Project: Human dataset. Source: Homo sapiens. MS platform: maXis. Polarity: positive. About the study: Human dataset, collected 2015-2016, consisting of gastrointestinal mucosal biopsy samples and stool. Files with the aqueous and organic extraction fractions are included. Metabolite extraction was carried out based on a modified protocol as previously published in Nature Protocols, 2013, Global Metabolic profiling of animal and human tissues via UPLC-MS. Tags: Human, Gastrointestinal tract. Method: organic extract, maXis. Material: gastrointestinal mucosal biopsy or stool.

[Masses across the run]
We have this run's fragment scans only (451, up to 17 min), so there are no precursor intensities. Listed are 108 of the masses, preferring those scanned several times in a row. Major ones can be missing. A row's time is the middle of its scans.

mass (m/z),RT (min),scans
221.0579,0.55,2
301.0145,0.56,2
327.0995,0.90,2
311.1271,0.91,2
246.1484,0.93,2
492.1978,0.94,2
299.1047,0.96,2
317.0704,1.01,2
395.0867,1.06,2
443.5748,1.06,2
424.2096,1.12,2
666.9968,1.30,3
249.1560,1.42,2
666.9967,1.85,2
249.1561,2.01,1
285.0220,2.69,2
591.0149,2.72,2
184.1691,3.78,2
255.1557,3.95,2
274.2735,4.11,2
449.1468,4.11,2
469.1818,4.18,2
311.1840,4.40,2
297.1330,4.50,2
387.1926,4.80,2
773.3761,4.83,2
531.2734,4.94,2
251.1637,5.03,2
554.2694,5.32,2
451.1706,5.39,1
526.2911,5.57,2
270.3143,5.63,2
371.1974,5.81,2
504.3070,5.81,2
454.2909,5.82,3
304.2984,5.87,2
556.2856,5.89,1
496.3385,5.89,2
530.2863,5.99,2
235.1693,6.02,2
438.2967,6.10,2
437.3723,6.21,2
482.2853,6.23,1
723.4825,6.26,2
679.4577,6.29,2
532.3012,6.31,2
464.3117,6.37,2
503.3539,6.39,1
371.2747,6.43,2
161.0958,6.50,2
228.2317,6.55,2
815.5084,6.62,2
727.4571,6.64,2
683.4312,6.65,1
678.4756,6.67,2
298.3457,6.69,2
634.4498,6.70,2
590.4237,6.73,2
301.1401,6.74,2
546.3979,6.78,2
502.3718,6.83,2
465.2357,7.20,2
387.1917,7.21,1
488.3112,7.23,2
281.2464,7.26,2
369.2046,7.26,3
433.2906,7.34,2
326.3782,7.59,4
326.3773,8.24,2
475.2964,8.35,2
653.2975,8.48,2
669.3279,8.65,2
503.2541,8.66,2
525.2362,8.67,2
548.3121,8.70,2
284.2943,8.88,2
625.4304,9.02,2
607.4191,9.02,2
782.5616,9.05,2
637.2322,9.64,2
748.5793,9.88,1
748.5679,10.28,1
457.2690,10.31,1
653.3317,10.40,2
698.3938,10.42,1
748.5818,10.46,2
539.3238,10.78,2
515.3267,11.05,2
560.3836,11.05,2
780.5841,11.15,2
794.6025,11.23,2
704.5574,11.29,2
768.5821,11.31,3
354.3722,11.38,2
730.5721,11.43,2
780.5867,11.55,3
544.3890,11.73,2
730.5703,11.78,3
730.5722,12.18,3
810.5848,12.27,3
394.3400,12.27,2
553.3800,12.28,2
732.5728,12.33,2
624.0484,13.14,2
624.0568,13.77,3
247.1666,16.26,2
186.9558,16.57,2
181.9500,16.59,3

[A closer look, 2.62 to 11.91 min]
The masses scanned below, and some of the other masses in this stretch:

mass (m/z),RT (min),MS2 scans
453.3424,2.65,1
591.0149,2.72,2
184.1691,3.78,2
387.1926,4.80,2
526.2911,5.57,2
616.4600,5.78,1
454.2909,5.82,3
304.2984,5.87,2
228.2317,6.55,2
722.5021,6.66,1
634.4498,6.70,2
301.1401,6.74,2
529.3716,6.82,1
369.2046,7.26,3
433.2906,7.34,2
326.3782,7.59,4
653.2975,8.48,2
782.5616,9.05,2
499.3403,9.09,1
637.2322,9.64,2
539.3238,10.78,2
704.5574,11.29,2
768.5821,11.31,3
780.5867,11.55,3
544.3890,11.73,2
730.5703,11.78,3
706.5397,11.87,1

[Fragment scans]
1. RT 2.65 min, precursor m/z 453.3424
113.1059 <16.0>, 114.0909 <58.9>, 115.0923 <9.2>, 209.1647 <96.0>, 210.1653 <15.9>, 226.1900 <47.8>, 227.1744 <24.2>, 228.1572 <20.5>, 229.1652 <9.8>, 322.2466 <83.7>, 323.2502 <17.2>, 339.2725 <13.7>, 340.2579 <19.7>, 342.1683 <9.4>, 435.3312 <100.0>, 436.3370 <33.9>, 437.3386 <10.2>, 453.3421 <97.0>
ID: Composition C24H45N4O4+; not identified further. Estimated probability 0.98.
Assigned peaks: 453.3421 C24H45N4O4+ precursor; 435.3312 C24H43N4O3+ loss of H2O; 340.2579 C18H34N3O3+ loss of C6H11NO; 339.2725 C18H35N4O2+ loss of C6H10O2; 322.2466 C18H32N3O2+ loss of C6H13NO2; 229.1652 C10H21N4O2+; 227.1744 C12H23N2O2+; 226.1900 C12H24N3O+; 209.1647 C12H21N2O+; 114.0909 C6H12NO+; 113.1059 C6H13N2+

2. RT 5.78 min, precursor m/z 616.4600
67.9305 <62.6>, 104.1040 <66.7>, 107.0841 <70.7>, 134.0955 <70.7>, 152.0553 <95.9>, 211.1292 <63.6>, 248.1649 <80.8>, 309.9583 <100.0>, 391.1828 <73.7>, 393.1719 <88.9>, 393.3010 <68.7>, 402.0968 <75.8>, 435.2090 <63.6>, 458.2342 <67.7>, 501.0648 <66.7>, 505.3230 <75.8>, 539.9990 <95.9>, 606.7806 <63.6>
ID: Tentative composition C30H66NO11+. This scan alone may not settle the call. Some main peaks are unassigned, so the spectrum may be mixed.

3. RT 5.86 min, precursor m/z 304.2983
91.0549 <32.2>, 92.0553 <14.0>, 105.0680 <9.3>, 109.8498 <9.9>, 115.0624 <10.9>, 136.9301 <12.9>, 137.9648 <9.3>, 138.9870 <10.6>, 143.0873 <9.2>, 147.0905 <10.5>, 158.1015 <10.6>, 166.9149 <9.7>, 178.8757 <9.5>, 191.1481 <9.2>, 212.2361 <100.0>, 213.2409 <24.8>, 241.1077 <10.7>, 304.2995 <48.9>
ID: Composition C21H38N+; not identified further. Estimated probability 0.99. Likely class: Benzene and substituted derivatives.
Assigned peaks: 304.2995 C21H38N+ precursor; 212.2361 C14H30N+ loss of C7H8; 91.0549 C7H7+

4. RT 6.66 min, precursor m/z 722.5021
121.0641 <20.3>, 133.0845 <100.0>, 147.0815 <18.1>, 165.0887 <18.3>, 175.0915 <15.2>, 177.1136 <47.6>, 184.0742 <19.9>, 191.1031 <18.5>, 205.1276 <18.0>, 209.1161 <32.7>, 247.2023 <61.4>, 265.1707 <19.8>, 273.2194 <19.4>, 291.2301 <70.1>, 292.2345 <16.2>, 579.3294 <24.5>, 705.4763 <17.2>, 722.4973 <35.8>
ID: Composition C37H72NO12+; not identified further. Estimated probability 0.97.
Assigned peaks: 722.4973 C37H72NO12+ precursor; 705.4763 C37H69O12+ loss of NH3; 291.2301 C19H31O2+; 273.2194 C19H29O+; 209.1161 C12H17O3+; 133.0845 C6H13O3+; 121.0641 C8H9O+

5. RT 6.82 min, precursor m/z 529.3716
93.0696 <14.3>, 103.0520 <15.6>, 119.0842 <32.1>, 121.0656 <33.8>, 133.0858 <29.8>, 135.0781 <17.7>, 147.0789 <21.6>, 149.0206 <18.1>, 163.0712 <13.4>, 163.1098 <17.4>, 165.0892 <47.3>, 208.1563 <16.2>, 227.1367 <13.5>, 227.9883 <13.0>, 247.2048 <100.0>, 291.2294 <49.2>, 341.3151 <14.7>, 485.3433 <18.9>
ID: Tentative composition C29H53O8+. Estimated probability 0.66.
Ranked candidates for C29H52O8 [M+H]+: CCCCCCCCCc1ccc(OCCOCCOCCOCCOCCOCCOCCO)cc1: 0.07; CCCCCCCCCc1ccccc1OCCOCCOCCOCCOCCOCCOCCO: 0.04; CCC(C)CCC(CC)c1ccc(OCCOCCOCCOCCOCCOCCOCCO)cc1: 0.03; CCCCCCCCCc1ccc(C(O)COCCOCCOCCOCCOCCOCCO)cc1: 0.03; CC(C)CCCCCCc1ccccc1OCCOCCOCCOCCOCCOCCOCCO: 0.03; something else: 0.80
Assigned peaks: 485.3433 C27H49O7+ loss of C2H4O; 291.2294 C19H31O2+; 247.2048 C17H27O+; 165.0892 C10H13O2+; 147.0789 C10H11O+; 121.0656 C8H9O+; 119.0842 C9H11+; 93.0696 C7H9+

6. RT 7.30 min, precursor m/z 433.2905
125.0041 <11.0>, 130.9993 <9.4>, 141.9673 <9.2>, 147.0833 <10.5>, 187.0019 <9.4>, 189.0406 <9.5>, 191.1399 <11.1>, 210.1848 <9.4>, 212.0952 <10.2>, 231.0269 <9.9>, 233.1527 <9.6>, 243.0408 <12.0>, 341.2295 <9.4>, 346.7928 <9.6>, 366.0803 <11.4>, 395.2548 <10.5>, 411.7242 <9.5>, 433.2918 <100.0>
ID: Tentative composition C24H42NaO5+. This ion alone may not settle the call.

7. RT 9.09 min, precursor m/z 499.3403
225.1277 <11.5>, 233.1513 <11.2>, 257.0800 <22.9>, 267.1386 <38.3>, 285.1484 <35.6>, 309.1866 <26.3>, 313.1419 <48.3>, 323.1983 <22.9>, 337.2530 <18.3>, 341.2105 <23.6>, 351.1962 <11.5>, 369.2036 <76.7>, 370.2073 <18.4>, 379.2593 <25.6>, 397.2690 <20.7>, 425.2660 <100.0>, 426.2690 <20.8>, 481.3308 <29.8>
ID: Tentative composition C31H47O5+. Estimated probability 0.88.
Assigned peaks: 481.3308 C31H45O4+ loss of H2O; 425.2660 C27H37O4+ loss of C4H10O; 379.2593 C26H35O2+ loss of C5H12O3; 369.2036 C23H29O4+ loss of C8H18O; 341.2105 C22H29O3+ loss of C9H18O2; 337.2530 C24H33O+ loss of C7H14O4; 323.1983 C22H27O2+ loss of C9H20O3; 313.1419 C19H21O4+ loss of C12H26O; 309.1866 C21H25O2+ loss of C10H22O3; 285.1484 C18H21O3+; 267.1386 C18H19O2+; 257.0800 C15H13O4+; 233.1513 C15H21O2+; 225.1277 C16H17O+

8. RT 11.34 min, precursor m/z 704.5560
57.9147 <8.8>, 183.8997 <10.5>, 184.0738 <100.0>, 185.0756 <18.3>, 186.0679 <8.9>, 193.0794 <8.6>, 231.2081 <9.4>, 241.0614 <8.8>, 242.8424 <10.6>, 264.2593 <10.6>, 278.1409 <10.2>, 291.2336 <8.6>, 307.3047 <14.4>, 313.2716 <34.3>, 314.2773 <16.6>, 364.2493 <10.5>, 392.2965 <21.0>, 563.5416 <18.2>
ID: Tentative composition C39H79NO7P+. Estimated probability 0.75. Likely class: Glycerophospholipids.
Assigned peaks: 563.5416 C37H71O3+ loss of C2H8NO4P; 364.2493 C21H34NO4+; 313.2716 C19H37O3+; 291.2336 C19H31O2+; 241.0614 C11H14O4P+; 231.2081 C17H27+

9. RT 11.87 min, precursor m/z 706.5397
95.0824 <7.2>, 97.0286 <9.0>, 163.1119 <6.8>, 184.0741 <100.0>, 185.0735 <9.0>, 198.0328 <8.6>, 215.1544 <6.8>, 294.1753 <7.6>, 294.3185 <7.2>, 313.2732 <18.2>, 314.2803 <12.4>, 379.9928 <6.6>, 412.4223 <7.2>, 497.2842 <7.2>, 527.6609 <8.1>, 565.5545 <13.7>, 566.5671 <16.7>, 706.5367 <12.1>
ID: phosphatidylcholine; PC 30:0; C38H76NO8P; [M+H]+.
Assigned peaks: 706.5367 C38H77NO8P+ precursor; 565.5545 C37H73O3+ loss of CH4NO5P; 313.2732 C19H37O3+; 163.1119 C11H15O+; 97.0286 C5H5O2+

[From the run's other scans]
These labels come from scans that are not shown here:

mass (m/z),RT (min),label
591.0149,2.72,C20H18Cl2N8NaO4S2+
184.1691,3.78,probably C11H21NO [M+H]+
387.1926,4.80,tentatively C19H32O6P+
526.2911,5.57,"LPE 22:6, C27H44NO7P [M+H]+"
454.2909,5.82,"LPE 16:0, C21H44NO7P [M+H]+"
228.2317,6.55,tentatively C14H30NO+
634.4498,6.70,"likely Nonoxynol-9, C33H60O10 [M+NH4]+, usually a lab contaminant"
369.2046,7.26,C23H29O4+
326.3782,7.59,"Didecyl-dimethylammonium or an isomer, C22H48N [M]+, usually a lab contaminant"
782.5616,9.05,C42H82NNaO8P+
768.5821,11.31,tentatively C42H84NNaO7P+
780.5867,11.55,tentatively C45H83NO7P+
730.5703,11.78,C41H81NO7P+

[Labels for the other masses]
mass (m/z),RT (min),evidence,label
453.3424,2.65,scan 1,C24H45N4O4+
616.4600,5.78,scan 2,tentatively C30H66NO11+ (the spectrum may be mixed)
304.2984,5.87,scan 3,C21H38N+
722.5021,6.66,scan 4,"C37H72NO12+, in a PEG-type series, so probably a contaminant"
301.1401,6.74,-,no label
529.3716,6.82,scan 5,tentatively C29H53O8+
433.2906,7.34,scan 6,tentatively C24H42NaO5+
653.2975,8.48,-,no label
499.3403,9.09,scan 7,tentatively C31H47O5+
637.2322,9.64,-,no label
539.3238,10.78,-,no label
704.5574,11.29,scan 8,tentatively C39H79NO7P+
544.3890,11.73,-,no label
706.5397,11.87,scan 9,"PC 30:0, C38H76NO8P [M+H]+"